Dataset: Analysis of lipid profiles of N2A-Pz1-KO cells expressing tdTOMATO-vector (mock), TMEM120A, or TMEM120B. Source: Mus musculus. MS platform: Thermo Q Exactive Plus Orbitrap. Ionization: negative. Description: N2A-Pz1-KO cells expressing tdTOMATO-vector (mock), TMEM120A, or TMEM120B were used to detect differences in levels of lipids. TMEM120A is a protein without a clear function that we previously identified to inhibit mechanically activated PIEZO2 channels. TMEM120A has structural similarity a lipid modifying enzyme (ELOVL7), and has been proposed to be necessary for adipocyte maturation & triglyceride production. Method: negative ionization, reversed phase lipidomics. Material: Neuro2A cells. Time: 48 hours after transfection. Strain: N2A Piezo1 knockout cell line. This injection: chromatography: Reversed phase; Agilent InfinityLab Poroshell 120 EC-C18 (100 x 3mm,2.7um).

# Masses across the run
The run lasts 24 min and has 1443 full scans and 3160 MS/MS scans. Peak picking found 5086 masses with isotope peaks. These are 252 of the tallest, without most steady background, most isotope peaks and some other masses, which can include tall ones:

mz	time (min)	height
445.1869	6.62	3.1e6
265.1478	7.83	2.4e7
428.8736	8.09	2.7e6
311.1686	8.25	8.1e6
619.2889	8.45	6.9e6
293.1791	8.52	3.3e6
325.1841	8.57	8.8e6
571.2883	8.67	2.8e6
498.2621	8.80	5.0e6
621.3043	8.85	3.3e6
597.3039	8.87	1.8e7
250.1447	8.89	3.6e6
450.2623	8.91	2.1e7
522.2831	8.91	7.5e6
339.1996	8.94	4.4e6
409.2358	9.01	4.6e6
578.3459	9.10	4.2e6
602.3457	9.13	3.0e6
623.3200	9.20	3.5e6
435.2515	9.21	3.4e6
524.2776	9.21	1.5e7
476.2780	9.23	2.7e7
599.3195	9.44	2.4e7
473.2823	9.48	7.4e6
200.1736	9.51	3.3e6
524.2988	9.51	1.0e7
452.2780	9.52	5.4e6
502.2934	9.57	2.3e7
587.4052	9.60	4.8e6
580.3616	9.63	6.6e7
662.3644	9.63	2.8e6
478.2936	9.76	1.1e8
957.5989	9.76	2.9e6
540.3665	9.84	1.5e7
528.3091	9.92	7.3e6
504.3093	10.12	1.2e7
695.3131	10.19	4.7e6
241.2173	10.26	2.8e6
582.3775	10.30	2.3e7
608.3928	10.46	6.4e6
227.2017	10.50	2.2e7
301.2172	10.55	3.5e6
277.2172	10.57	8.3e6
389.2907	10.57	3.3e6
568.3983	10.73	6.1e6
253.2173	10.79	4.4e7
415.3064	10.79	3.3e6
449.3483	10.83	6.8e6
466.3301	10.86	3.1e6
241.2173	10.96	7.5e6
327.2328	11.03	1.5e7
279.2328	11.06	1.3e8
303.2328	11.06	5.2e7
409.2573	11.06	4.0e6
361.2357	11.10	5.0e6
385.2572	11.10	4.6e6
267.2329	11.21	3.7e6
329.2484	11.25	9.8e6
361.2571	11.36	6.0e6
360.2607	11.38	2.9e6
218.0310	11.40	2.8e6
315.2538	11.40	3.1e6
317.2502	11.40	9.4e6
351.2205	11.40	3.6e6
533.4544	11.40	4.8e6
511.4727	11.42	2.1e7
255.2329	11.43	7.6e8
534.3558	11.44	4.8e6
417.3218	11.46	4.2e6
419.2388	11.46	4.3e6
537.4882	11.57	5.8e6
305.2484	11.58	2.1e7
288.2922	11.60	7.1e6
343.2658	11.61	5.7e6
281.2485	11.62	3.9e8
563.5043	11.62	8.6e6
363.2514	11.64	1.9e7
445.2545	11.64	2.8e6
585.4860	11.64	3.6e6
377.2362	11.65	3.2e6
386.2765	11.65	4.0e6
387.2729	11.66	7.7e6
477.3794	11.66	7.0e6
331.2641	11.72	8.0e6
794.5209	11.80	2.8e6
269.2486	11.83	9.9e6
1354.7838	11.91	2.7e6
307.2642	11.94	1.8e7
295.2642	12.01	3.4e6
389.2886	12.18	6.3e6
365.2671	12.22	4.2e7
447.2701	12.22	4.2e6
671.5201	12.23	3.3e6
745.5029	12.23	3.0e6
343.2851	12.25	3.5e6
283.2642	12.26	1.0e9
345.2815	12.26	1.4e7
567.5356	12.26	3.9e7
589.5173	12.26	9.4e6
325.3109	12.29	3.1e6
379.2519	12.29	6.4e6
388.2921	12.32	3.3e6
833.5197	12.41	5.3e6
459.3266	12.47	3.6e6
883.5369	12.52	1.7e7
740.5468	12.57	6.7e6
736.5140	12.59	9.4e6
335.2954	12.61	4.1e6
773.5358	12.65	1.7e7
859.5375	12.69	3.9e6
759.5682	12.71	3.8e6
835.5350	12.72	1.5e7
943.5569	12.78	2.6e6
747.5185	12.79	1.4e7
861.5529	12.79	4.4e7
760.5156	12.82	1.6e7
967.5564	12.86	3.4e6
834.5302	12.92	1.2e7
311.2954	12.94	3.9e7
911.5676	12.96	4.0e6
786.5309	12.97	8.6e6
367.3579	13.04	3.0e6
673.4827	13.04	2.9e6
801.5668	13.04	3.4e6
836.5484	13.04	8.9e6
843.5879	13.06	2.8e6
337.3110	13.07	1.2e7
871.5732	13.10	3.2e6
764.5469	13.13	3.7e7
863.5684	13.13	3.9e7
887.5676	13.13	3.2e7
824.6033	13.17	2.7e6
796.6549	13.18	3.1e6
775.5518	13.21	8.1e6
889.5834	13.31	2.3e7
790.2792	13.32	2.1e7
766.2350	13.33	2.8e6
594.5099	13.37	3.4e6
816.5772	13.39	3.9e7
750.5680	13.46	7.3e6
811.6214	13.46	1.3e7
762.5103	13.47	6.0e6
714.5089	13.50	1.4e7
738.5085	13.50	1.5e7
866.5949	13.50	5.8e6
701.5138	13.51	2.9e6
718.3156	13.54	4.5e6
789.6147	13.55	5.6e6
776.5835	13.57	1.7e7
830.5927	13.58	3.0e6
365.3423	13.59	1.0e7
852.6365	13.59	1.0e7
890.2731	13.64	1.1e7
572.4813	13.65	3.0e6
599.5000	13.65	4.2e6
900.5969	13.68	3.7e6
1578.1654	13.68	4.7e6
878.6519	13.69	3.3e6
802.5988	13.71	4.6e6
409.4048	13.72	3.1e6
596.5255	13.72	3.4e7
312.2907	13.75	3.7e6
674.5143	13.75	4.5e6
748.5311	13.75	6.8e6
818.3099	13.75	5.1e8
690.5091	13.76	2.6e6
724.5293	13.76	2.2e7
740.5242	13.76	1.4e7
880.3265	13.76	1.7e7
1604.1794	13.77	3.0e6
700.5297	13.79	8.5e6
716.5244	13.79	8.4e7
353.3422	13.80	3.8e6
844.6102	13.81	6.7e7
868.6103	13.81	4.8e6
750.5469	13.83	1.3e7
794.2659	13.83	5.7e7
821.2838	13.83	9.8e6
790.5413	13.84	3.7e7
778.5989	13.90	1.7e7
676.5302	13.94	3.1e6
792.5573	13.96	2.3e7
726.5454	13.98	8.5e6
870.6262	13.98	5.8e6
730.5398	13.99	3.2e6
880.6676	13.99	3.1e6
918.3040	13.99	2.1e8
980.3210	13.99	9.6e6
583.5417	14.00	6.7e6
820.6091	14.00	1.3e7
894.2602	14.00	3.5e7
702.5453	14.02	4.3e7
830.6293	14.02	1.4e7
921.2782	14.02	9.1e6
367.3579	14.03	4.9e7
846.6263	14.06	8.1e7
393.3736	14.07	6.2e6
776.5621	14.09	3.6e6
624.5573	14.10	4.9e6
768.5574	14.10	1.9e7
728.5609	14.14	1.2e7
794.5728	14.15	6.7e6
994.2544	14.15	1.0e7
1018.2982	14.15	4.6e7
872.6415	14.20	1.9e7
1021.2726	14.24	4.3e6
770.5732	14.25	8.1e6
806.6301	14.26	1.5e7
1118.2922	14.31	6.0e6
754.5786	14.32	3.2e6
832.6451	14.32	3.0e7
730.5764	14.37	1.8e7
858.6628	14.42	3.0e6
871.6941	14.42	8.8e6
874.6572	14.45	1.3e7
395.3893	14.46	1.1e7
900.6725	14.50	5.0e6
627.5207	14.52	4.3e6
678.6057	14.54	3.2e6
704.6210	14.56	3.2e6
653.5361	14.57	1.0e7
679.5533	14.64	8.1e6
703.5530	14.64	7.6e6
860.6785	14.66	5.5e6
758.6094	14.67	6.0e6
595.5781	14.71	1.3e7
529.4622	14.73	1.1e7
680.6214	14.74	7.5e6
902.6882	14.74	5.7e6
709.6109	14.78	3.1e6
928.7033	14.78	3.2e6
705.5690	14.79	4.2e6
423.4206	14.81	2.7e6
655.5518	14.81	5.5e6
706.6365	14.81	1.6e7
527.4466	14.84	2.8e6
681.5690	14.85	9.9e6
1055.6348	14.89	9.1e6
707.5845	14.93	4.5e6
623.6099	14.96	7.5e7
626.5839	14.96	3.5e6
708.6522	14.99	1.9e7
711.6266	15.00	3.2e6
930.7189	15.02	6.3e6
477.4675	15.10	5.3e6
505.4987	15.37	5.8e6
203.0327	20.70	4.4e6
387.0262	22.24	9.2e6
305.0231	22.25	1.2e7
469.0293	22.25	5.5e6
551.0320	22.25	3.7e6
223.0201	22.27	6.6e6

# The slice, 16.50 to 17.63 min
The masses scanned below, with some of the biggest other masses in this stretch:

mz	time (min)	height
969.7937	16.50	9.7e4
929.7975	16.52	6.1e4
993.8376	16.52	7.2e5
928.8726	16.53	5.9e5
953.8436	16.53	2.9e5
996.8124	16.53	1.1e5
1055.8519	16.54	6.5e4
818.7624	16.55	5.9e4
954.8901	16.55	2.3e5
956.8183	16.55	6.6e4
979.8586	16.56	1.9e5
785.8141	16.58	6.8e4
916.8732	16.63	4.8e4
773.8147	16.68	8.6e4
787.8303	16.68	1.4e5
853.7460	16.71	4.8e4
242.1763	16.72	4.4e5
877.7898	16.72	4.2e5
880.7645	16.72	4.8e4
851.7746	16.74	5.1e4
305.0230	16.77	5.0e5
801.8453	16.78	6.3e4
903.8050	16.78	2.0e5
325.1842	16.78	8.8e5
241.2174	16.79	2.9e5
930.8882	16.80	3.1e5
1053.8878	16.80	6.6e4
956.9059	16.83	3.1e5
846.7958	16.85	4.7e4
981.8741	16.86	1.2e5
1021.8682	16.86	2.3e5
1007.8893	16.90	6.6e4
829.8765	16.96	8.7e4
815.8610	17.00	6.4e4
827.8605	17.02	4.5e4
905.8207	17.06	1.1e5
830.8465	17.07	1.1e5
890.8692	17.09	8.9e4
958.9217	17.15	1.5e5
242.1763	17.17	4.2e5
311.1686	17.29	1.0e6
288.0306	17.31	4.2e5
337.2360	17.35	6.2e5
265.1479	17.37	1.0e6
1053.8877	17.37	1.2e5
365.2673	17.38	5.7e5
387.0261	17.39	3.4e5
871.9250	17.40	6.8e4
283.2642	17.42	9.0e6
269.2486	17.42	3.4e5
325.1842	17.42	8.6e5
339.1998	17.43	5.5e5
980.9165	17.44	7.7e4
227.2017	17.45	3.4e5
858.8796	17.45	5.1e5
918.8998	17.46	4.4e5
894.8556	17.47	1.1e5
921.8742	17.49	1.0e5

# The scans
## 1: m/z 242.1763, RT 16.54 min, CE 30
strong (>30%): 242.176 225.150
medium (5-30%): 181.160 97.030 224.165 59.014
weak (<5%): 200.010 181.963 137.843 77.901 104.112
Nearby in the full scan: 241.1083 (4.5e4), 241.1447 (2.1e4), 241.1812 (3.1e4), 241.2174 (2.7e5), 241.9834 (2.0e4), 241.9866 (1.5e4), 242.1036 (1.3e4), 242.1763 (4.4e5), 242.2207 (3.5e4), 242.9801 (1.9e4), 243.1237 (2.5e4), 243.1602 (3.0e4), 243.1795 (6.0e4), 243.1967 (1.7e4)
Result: Ion C13H24NO3-, likely [M-H]- of C13H25NO3; structure open. Class: Fatty Acyls.
Peak assignments:
  59.014: C2H3O2-
  97.030: C5H5O2-
  181.160: C12H21O- loss of CH3NO2
  224.165: C13H22NO2- loss of H2O
  225.150: C13H21O3- loss of NH3
  242.176: precursor
Structure candidates for C13H25NO3 [M-H]-, most likely first:
  13-amino-13-oxotridecanoic acid, NC(=O)CCCCCCCCCCCC(=O)O (in silico) (0.17)
  something else (0.83)

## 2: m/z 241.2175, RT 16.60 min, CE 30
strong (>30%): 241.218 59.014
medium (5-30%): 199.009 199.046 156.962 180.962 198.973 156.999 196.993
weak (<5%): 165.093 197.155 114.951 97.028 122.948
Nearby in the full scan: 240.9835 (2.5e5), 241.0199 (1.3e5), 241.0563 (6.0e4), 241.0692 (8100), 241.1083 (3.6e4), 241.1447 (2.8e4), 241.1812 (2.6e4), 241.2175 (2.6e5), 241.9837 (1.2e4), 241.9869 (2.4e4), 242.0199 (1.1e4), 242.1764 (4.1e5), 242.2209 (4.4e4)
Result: Ion C15H29O2-, likely [M-H]- of C15H30O2; structure open. The spectrum may be mixed.

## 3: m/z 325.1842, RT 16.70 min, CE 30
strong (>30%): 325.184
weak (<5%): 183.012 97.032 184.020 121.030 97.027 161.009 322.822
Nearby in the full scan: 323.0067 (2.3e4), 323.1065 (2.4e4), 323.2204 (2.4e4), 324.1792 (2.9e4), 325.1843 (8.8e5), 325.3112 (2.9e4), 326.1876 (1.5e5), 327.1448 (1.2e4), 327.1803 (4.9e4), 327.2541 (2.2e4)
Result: Ion C18H29O3S-, likely [M-H]- of C18H30O3S; structure open. Class: Benzene and substituted derivatives.
Peak assignments:
  121.030: C7H5O2-
  183.012: C8H7O3S-
  184.020: C8H8O3S-•
  325.184: precursor

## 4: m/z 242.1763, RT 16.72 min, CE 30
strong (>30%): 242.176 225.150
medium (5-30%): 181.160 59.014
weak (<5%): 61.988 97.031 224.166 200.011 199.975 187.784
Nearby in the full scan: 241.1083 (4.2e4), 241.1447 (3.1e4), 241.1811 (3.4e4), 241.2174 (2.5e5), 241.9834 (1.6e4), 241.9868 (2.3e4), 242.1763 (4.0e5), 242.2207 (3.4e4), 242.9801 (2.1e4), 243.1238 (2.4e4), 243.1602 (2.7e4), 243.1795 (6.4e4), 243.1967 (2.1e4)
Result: Ion formula C13H24NO3-; adduct and structure open. Class: Fatty Acyls.
Peak assignments:
  59.014: C2H3O2-
  181.160: C12H21O- loss of CH3NO2
  224.166: C13H22NO2- loss of H2O
  225.150: C13H21O3- loss of NH3
  242.176: precursor

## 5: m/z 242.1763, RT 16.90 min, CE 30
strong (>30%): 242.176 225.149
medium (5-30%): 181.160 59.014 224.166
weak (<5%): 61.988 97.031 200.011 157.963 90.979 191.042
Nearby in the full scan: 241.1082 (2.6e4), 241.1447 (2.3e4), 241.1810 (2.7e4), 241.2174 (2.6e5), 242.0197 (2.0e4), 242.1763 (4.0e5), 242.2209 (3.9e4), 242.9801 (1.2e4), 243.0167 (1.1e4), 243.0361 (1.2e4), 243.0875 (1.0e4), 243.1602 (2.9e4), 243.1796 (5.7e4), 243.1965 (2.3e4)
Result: Ion formula C13H24NO3-; adduct and structure open. Class: Fatty Acyls.
Peak assignments:
  59.014: C2H3O2-
  181.160: C12H21O- loss of CH3NO2
  224.166: C13H22NO2- loss of H2O
  225.149: C13H21O3- loss of NH3
  242.176: precursor

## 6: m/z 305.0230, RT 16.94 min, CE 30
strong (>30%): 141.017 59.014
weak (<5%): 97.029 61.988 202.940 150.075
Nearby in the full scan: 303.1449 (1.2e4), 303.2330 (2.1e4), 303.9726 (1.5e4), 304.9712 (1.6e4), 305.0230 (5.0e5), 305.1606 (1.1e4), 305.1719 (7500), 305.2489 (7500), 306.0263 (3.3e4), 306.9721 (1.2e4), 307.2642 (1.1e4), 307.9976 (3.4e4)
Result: Likely salt cluster ion: C8H12O8Na3-.

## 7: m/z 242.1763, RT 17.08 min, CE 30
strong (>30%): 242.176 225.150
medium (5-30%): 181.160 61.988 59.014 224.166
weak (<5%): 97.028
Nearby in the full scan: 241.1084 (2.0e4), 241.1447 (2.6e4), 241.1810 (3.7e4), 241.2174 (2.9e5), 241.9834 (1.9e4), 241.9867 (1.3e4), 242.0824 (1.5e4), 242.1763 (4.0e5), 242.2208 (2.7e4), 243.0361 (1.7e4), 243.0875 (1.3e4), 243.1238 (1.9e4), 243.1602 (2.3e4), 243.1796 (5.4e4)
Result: Ion formula C13H24NO3-; adduct and structure open. Class: Fatty Acyls.
Peak assignments:
  59.014: C2H3O2-
  97.028: C5H5O2-
  181.160: C12H21O- loss of CH3NO2
  224.166: C13H22NO2- loss of H2O
  225.150: C13H21O3- loss of NH3
  242.176: precursor

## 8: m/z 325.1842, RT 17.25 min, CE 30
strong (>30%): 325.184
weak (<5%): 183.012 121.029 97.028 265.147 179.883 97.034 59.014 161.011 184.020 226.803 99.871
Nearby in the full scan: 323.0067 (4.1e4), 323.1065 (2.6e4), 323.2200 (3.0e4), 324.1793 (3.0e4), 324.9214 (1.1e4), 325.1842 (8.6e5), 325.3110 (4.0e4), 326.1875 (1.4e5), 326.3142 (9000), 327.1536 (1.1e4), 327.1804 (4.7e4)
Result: Ion C18H29O3S-, likely [M-H]- of C18H30O3S; structure open. Class: Benzene and substituted derivatives.
Peak assignments:
  59.014: C2H3O2-
  97.028: C5H5O2-
  121.029: C7H5O2-
  183.012: C8H7O3S-
  184.020: C8H8O3S-•
  325.184: precursor

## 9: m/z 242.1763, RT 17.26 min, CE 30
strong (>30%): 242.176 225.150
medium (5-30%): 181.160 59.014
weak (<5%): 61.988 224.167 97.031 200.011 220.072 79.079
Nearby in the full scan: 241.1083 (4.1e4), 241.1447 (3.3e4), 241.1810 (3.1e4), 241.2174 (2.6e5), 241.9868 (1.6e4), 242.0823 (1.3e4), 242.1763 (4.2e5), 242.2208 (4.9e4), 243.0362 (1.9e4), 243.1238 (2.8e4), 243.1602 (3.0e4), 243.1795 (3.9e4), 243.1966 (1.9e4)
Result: Ion formula C13H24NO3-; adduct and structure open. Class: Fatty Acyls.
Peak assignments:
  59.014: C2H3O2-
  181.160: C12H21O- loss of CH3NO2
  224.167: C13H22NO2- loss of H2O
  225.150: C13H21O3- loss of NH3
  242.176: precursor

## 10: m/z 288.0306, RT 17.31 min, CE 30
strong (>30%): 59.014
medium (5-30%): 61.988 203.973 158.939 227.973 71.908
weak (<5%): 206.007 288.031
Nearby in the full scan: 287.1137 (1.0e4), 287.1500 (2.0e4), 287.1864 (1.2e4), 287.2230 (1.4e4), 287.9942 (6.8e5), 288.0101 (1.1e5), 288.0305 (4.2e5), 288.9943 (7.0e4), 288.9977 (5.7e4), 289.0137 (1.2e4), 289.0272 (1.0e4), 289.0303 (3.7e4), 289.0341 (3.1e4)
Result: Fragments with one fitting formula: 59.014 C2H3O2-. Formula candidates: C7H15NO7PS- 0.08. The spectrum may be mixed.

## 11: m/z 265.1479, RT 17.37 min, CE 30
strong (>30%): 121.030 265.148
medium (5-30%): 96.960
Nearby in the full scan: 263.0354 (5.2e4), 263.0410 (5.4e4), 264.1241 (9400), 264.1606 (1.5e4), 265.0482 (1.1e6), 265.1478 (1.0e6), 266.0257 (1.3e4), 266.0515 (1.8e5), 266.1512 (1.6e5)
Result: Ion formula C12H25O4S-; adduct and structure open. The spectrum may be mixed.

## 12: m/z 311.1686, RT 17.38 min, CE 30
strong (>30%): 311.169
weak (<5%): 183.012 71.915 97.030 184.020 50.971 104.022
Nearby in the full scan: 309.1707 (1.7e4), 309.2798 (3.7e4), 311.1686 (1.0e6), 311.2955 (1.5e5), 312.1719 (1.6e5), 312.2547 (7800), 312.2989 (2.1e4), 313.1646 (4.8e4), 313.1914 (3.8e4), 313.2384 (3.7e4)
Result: Ion C17H27O3S-, likely [M-H]- of C17H28O3S; structure open. This scan alone may not settle the call.
Peak assignments:
  97.030: C5H5O2-
  183.012: C8H7O3S-
  184.020: C8H8O3S-•
  311.169: precursor
Structure candidates for C17H28O3S [M-H]-, most likely first:
  4-undecan-3-ylbenzenesulfonic acid, CCCCCCCCC(CC)c1ccc(S(=O)(=O)O)cc1 (0.16)
  4-undecylbenzenesulfonic acid, CCCCCCCCCCCc1ccc(S(=O)(=O)O)cc1 (0.05)
  something else (0.79)

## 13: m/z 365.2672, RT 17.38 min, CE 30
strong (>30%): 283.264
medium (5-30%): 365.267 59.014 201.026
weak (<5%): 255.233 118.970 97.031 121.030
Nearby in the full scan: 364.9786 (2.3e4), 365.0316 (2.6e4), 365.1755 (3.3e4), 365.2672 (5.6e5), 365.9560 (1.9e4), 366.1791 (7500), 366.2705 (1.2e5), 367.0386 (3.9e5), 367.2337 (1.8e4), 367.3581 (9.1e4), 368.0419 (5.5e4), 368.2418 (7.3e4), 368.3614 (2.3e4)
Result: Fragments with one fitting formula: 59.014 C2H3O2-. Formula candidates: C20H36F3O2- 0.15.

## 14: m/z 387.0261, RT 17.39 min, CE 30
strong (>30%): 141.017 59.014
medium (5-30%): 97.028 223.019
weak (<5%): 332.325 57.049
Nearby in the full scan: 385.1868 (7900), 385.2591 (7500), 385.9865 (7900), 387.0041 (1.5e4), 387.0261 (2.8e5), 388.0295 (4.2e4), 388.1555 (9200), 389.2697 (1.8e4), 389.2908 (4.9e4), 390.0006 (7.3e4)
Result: Likely salt cluster ion: C10H15O10Na4-.

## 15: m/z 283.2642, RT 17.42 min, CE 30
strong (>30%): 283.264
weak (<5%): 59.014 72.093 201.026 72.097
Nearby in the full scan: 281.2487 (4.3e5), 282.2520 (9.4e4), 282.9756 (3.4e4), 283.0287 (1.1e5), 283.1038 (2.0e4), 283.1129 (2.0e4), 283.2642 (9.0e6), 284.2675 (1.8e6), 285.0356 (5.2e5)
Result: Ion C18H35O2-, likely [M-H]- of C18H36O2; structure open.

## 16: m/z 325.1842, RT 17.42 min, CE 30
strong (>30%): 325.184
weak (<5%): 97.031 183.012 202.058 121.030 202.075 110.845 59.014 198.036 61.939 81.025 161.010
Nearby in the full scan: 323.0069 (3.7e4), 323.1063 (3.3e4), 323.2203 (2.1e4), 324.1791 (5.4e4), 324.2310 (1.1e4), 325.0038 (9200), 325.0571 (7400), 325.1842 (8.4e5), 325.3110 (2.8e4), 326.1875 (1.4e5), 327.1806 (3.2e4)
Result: Ion formula C18H29O3S-; adduct and structure open. This scan alone may not settle the call.

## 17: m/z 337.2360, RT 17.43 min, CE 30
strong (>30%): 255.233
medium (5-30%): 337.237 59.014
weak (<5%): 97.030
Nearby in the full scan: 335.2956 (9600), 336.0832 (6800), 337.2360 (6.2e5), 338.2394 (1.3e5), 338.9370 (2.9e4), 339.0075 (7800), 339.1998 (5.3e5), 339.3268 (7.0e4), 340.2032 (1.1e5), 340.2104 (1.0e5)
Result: Tentative composition C18H34NaO4-. Another ion of the same compound would help confirm this.
Peak assignments:
  59.014: C2H3O2-
  255.233: C16H31O2- loss of C2H3NaO2
  337.237: precursor

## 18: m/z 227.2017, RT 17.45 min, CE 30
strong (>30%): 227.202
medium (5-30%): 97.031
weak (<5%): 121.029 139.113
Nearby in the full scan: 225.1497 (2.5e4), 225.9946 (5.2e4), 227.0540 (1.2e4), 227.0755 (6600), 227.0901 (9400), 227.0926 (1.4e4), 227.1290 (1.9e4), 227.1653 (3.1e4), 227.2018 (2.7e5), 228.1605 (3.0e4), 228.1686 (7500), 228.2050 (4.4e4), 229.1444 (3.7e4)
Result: Ion formula C14H27O2-; adduct and structure open. This scan alone may not settle the call.

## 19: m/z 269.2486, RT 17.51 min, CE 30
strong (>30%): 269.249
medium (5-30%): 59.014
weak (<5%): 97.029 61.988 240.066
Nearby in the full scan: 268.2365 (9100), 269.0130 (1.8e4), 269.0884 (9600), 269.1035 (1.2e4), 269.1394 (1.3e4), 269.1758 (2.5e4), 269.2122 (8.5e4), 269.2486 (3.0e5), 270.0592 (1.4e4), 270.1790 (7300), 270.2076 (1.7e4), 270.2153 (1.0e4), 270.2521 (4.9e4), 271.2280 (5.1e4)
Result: Tentative composition C17H33O2-.

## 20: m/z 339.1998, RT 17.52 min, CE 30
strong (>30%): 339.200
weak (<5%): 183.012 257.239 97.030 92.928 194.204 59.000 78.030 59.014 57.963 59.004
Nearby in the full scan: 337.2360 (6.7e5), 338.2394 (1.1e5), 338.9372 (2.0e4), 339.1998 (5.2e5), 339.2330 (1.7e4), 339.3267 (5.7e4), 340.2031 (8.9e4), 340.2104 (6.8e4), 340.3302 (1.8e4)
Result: Tentative composition C19H31O3S-.

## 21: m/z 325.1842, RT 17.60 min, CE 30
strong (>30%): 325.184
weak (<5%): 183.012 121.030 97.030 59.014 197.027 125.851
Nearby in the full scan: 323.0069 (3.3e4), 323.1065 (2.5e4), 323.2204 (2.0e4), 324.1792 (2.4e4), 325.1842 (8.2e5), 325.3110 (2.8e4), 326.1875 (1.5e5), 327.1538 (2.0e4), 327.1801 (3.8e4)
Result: Ion C18H29O3S-, likely [M-H]- of C18H30O3S; structure open. Class: Benzene and substituted derivatives.
Peak assignments:
  59.014: C2H3O2-
  97.030: C5H5O2-
  121.030: C7H5O2-
  183.012: C8H7O3S-
  197.027: C9H9O3S-
  325.184: precursor

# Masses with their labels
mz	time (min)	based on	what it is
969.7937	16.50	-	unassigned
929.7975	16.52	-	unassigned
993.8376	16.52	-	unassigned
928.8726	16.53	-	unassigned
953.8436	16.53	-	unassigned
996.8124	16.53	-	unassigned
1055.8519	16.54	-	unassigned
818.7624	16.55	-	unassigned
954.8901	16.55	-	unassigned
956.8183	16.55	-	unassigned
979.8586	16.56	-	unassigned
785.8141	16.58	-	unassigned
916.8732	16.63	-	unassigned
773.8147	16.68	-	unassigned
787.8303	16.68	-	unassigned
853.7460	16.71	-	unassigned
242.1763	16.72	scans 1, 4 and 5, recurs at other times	probably C13H25NO3 [M-H]- (perhaps background, or a peak's tail)
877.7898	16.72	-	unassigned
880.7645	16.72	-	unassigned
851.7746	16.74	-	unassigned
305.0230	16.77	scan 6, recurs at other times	probably a salt cluster ion (perhaps background, or a peak's tail)
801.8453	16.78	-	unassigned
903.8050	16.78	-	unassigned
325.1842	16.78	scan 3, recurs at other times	probably C18H30O3S [M-H]- (perhaps background, or a peak's tail)
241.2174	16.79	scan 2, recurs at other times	probably C15H30O2 [M-H]- (the spectrum may be mixed) (perhaps background, or a peak's tail)
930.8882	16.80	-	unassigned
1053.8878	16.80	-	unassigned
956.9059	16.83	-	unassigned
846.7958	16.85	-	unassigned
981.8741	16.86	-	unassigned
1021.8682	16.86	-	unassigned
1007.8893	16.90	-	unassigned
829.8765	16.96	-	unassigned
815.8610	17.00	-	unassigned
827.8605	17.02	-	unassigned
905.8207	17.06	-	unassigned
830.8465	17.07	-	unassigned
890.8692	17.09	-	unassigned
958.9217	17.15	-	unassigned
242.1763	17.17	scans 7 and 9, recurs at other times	C13H24NO3- (perhaps background, or a peak's tail)
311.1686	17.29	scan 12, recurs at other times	probably C17H28O3S [M-H]- (perhaps background, or a peak's tail)
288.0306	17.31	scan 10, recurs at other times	unassigned (perhaps background, or a peak's tail)
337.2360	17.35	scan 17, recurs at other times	tentatively C18H34NaO4- (perhaps background, or a peak's tail)
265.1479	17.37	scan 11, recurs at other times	probably C12H25O4S- (the spectrum may be mixed) (perhaps background, or a peak's tail)
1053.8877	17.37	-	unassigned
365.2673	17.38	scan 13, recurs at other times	unassigned (perhaps background, or a peak's tail)
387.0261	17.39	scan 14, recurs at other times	probably a salt cluster ion (perhaps background, or a peak's tail)
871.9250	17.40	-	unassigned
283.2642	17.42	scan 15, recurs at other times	probably C18H36O2 [M-H]- (perhaps background, or a peak's tail)
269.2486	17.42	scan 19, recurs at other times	tentatively C17H33O2- (perhaps background, or a peak's tail)
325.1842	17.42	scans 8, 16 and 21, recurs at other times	probably C18H30O3S [M-H]- (perhaps background, or a peak's tail)
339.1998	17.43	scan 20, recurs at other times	tentatively C19H31O3S- (perhaps background, or a peak's tail)
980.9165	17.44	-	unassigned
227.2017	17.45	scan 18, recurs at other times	probably C14H27O2- (perhaps background, or a peak's tail)
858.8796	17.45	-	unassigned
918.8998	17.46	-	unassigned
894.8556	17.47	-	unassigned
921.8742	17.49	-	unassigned